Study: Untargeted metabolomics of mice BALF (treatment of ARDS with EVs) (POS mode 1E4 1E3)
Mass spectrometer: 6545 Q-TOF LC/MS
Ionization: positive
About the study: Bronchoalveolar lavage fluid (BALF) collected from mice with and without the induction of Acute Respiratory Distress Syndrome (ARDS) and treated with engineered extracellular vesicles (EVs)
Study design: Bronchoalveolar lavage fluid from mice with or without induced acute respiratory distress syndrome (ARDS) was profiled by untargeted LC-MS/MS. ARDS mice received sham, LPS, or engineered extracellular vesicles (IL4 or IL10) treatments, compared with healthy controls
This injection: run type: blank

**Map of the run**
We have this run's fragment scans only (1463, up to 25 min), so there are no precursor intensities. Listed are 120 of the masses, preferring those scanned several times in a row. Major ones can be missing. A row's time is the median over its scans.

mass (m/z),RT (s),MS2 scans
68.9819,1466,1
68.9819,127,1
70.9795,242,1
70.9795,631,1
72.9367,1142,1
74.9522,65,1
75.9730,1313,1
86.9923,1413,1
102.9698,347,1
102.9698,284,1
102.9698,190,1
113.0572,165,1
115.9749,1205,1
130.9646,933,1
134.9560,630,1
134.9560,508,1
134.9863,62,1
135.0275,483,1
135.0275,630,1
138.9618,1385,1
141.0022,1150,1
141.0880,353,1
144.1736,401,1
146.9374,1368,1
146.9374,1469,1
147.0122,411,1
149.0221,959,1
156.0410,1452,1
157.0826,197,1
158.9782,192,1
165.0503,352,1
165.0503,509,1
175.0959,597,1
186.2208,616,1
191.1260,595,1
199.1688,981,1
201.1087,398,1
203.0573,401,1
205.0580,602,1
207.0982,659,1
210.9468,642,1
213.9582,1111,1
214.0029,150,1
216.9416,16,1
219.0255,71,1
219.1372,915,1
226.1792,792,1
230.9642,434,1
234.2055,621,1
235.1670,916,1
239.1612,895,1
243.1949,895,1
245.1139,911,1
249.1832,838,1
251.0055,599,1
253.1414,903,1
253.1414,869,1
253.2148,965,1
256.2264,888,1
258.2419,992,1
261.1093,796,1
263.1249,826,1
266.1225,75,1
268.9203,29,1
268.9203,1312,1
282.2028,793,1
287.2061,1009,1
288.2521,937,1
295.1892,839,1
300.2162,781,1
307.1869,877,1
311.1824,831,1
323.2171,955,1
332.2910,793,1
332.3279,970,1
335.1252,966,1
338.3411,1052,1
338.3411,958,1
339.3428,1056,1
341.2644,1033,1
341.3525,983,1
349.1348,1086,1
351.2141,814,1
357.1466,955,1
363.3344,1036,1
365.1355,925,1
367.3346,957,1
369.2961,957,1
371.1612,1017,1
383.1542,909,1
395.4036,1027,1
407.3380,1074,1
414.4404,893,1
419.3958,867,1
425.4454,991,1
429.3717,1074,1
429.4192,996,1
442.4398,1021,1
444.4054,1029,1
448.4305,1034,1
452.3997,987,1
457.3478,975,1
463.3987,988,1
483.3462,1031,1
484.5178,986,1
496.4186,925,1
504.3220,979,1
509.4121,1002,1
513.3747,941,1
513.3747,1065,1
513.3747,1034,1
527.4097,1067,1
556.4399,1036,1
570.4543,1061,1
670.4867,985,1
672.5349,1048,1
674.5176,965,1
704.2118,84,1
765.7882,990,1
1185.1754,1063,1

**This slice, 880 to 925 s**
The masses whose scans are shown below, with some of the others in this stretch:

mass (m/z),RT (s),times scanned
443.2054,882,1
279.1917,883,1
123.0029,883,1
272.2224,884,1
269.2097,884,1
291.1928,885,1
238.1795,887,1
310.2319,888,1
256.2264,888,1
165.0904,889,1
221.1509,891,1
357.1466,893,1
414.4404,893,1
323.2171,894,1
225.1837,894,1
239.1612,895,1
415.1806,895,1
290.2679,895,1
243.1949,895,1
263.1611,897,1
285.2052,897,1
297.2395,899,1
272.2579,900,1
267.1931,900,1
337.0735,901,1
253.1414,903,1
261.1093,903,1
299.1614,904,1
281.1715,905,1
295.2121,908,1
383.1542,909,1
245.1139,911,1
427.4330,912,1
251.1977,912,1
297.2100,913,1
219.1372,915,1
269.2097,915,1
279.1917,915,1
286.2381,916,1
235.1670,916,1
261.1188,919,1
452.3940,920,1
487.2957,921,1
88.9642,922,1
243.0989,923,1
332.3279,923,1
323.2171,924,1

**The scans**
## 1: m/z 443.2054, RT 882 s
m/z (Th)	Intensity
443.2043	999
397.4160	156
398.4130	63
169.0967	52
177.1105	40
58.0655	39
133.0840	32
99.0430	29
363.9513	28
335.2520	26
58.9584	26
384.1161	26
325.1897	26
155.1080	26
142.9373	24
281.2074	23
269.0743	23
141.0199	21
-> No annotation.

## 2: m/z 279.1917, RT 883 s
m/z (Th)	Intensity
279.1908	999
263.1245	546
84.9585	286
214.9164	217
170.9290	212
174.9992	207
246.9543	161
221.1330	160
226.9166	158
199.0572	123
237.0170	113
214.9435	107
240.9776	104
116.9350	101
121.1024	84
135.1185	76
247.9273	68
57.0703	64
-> No annotation.

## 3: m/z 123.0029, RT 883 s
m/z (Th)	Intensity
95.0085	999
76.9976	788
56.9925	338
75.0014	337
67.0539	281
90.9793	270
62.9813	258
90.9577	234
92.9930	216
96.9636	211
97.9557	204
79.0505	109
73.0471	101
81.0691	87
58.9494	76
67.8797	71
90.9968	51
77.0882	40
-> Reads as inorganic or metal-containing ion. A better scan would help confirm this. Confidence 0.71.

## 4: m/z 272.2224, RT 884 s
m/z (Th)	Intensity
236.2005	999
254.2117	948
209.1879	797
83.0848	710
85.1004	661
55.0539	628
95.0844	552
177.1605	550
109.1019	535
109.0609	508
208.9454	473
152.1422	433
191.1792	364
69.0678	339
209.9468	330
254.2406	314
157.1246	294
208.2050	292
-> The ion is C15H30NO3+. Confidence 0.99.
Peak assignments: m/z 254.2117 C15H28NO2+ | m/z 236.2005 C15H26NO+ | m/z 209.1879 C14H25O+ | m/z 208.2050 C14H26N+ | m/z 191.1792 C14H23+ | m/z 152.1422 C10H18N+ | m/z 109.1019 C8H13+ | m/z 95.0844 C7H11+ | m/z 85.1004 C6H13+ | m/z 83.0848 C6H11+ | m/z 55.0539 C4H7+
Possible structures for C15H29NO3 [M+H]+ (probability): 0.31 5-amino-6-cyclohexyl-4-hydroxy-2-isopropyl-hexanoic acid, CC(C)C(CC(O)C(N)CC1CCCCC1)C(=O)O | 0.69 not listed

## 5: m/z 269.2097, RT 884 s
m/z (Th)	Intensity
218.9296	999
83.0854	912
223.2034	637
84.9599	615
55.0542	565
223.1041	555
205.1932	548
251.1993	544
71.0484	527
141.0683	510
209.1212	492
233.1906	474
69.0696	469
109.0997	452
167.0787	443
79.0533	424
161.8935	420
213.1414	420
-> Tentative composition C16H29O3+. A better scan would help confirm this.

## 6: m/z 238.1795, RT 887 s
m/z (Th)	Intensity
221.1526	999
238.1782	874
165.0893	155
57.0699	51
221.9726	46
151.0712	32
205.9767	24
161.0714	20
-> The ion is C14H24NO2+. Confidence 0.99.
Peak assignments: m/z 238.1782 C14H24NO2+ (precursor) | m/z 221.1526 C14H21O2+ | m/z 57.0699 C4H9+

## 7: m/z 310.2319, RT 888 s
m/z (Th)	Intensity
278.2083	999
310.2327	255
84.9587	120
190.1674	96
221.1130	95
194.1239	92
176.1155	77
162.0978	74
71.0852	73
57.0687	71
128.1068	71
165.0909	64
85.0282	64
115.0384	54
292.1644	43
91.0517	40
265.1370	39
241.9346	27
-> No annotation.

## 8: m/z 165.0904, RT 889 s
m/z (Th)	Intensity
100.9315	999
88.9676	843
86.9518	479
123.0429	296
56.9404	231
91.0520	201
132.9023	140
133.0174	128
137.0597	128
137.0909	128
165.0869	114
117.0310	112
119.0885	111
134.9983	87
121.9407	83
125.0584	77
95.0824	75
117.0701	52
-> Losses from the precursor: C2H4 to 137.0597, C3H6 to 123.0429.

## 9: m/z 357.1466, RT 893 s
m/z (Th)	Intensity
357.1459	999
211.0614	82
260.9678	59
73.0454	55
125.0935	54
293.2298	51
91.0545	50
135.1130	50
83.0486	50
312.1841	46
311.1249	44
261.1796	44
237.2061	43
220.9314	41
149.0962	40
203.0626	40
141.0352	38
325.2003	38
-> No confident match or formula.

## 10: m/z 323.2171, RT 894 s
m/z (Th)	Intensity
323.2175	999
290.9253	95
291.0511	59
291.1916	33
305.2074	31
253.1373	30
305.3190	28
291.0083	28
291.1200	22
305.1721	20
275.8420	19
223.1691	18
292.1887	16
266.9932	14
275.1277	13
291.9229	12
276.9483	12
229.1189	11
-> Losses from the precursor: H2O to 305.2074, CH4O to 291.1916.

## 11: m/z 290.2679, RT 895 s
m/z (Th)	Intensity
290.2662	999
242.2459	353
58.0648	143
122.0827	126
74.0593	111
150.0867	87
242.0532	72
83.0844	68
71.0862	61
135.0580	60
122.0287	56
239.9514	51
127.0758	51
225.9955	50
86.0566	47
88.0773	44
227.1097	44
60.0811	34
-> Tentative composition C16H36NO3+. A better scan would help confirm this. Confidence 0.65.
Peak assignments: m/z 290.2662 C16H36NO3+ (precursor) | m/z 242.2459 C15H32NO+ | m/z 127.0758 C7H11O2+ | m/z 122.0827 C4H12NO3+ | m/z 88.0773 C4H10NO+ | m/z 83.0844 C6H11+ | m/z 74.0593 C3H8NO+ | m/z 71.0862 C5H11+ | m/z 60.0811 C3H10N+ | m/z 58.0648 C3H8N+
Possible structures (probability): 0.08 16-hydroxypalmitic acid, O=C(O)CCCCCCCCCCCCCCCO as [M+NH4]+ | 0.03 hydroxyhexadecanoate, CCCCCCCCCCCCCCC(O)C(=O)O as [M+NH4]+ | 0.03 N,N-bis(2-hydroxyethyl)dodecan-1-amine oxide, CCCCCCCCCCCC[N+]([O-])(CCO)CCO as [M+H]+ | 0.86 not listed

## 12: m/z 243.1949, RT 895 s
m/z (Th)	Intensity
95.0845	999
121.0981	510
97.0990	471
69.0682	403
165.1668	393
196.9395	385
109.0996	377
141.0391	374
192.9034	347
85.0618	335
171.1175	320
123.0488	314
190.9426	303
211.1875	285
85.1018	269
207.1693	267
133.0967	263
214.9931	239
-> Tentative composition C14H27O3+. This ion alone may not settle the call. Much of the strong signal is not assigned to this ion.

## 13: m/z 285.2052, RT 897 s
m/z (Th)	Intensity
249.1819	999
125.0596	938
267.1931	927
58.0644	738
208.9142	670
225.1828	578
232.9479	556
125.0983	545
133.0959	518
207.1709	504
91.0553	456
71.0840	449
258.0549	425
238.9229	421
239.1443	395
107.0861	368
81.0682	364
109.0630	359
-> Losses from the precursor: H2O to 267.1931, 2 H2O to 249.1819, C2H4O2 to 225.1828.

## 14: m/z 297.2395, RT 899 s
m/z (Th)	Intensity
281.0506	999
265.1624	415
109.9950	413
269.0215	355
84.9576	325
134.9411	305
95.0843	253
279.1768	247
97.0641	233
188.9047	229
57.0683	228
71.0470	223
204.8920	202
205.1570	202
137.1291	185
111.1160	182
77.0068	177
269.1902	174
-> Unknown.

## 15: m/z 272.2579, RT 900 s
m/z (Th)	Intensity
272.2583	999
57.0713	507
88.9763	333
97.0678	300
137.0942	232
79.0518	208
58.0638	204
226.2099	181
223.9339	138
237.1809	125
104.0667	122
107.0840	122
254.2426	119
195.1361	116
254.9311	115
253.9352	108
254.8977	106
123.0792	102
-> Tentative composition C16H34NO2+. Much of the strong signal is not assigned to this ion.

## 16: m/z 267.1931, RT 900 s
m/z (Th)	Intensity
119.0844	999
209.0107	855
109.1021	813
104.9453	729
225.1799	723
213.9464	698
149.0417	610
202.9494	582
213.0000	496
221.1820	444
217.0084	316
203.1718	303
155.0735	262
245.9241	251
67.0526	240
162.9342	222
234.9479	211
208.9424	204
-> No annotation.

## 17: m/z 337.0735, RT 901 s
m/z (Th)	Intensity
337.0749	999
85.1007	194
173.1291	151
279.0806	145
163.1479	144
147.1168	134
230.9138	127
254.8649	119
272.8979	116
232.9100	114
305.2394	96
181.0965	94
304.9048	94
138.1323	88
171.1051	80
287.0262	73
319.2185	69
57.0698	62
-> Not annotated.

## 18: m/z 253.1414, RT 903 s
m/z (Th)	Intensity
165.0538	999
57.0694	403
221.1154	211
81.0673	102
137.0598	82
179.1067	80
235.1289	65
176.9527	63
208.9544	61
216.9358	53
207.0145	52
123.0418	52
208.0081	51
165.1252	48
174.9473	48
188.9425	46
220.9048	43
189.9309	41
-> Tentative composition C12H22NaO4+. Confidence 0.59.
Peak assignments: m/z 235.1289 C12H20NaO3+ | m/z 221.1154 C11H18NaO3+ | m/z 179.1067 C11H15O2+ | m/z 165.1252 C9H18NaO+ | m/z 165.0538 C7H10NaO3+ | m/z 137.0598 C8H9O2+ | m/z 123.0418 C5H8NaO2+ | m/z 57.0694 C4H9+

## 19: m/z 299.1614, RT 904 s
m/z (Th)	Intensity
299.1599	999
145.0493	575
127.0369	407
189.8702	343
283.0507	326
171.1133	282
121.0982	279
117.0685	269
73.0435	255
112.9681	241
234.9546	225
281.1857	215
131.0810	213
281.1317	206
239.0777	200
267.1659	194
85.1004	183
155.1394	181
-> The ion is C17H24NaO3+. This ion alone may not settle the call.

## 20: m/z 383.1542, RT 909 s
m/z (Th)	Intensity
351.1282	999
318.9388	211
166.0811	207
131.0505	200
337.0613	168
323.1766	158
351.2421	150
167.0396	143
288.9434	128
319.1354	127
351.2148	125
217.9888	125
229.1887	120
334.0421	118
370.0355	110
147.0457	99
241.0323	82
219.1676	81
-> Losses from the precursor: CH4O to 351.1282, CH2O2 + H2O to 319.1354.

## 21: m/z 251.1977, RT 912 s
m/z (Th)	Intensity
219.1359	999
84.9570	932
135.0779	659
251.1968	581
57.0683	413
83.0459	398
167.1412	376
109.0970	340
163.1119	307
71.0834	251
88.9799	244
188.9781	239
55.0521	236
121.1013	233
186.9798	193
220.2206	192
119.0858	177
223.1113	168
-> No annotation.

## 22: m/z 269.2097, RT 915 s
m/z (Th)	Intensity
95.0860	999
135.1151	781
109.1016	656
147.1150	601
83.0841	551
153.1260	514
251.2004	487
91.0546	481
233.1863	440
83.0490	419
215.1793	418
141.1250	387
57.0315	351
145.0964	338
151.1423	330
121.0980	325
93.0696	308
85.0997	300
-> Tentative composition C16H29O3+. A better scan would help confirm this. Confidence 0.85.
Peak assignments: m/z 251.2004 C16H27O2+ | m/z 215.1793 C16H23+ | m/z 153.1260 C10H17O+ | m/z 109.1016 C8H13+ | m/z 95.0860 C7H11+ | m/z 93.0696 C7H9+ | m/z 91.0546 C7H7+ | m/z 85.0997 C6H13+ | m/z 83.0841 C6H11+ | m/z 83.0490 C5H7O+

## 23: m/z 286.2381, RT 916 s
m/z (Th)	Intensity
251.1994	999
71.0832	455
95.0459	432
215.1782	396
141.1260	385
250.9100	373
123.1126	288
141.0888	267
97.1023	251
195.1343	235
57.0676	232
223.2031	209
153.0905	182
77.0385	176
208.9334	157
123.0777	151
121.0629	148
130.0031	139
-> Tentative composition C16H32NO3+. Much of the strong signal is not assigned to this ion.

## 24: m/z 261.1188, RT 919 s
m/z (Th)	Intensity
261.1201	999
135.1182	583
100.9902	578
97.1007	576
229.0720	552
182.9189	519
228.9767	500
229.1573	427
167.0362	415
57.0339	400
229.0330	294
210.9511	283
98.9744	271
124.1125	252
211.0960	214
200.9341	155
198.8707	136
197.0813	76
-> Unassigned.

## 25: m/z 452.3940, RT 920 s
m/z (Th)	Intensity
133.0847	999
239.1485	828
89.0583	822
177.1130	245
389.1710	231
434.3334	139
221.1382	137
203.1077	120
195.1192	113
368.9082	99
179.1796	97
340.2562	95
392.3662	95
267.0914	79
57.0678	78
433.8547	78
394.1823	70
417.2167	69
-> Ion C24H54NO6+, likely [M+NH4]+ of C24H50O6; structure open. Confidence 0.90.
Peak assignments: m/z 239.1485 C10H23O6+ | m/z 179.1796 C13H23+

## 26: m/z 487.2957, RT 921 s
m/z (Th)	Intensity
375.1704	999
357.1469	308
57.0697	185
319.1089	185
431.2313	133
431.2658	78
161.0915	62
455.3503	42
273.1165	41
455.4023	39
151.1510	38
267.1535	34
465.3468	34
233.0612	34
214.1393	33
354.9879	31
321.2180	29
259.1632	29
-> Losses from the precursor: C4H8 to 431.2313.

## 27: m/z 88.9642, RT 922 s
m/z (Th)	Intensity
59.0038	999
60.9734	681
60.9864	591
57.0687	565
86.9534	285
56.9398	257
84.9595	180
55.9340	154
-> Reads as inorganic or metal-containing ion. Confidence 0.80.

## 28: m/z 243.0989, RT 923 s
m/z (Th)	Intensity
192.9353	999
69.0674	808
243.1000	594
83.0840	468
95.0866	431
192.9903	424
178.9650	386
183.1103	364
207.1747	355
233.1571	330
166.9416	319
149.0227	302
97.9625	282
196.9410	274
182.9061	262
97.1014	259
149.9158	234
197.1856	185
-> Tentative composition C13H16NaO3+. This ion alone may not settle the call. Much of the strong signal is not assigned to this ion.

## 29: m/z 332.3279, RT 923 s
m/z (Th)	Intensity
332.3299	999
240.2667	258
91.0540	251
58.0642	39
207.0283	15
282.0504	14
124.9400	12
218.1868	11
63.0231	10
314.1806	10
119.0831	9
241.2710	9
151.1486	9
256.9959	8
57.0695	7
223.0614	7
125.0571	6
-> Tentatively Benzyl-dimethyl-tetradecylammonium, CCCCCCCCCCCCCC[N+](C)(C)Cc1ccccc1 or a related isomer (C23H42N, [M]+). Confidence 0.70.
Peak assignments: m/z 332.3299 C23H42N+ (precursor) | m/z 240.2667 C16H34N+ | m/z 91.0540 C7H7+ | m/z 63.0231 C5H3+ | m/z 58.0642 C3H8N+

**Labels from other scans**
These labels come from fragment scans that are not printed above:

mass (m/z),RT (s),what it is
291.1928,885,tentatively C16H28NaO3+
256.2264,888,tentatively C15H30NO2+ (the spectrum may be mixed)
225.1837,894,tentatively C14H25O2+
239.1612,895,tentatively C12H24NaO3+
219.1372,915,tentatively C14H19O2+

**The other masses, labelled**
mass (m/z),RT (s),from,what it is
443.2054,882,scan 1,unknown
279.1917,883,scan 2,unknown
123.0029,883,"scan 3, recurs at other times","probably an inorganic or metal-containing ion (perhaps background, or a peak's tail)"
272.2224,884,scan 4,C15H30NO3+
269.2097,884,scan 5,tentatively C16H29O3+
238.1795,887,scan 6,C14H24NO2+
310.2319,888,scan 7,unknown
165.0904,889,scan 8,unknown
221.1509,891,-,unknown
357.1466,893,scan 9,unknown
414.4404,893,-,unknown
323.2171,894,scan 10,unknown
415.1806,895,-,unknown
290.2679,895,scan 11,tentatively C16H36NO3+
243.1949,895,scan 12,tentatively C14H27O3+ (the spectrum may be mixed)
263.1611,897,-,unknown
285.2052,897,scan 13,unknown
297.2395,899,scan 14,unknown
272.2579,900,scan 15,tentatively C16H34NO2+ (the spectrum may be mixed)
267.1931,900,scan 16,unknown
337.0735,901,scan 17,unknown
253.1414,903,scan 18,tentatively C12H22NaO4+
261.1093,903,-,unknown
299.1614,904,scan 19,probably C17H24NaO3+
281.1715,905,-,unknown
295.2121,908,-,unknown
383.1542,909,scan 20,unknown
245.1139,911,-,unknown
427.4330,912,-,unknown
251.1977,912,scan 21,unknown
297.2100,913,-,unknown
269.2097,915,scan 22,tentatively C16H29O3+
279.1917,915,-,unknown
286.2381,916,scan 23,tentatively C16H32NO3+ (the spectrum may be mixed)
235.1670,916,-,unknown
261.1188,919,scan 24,unknown
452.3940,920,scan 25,"probably C24H50O6 [M+NH4]+, in a PEG-type series, so probably a contaminant"
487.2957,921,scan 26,unknown
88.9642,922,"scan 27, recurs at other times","probably an inorganic or metal-containing ion (perhaps background, or a peak's tail)"
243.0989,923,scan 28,tentatively C13H16NaO3+ (the spectrum may be mixed)
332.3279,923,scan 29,"tentatively Benzyl-dimethyl-tetradecylammonium or an isomer, C23H42N [M]+, usually a lab contaminant"
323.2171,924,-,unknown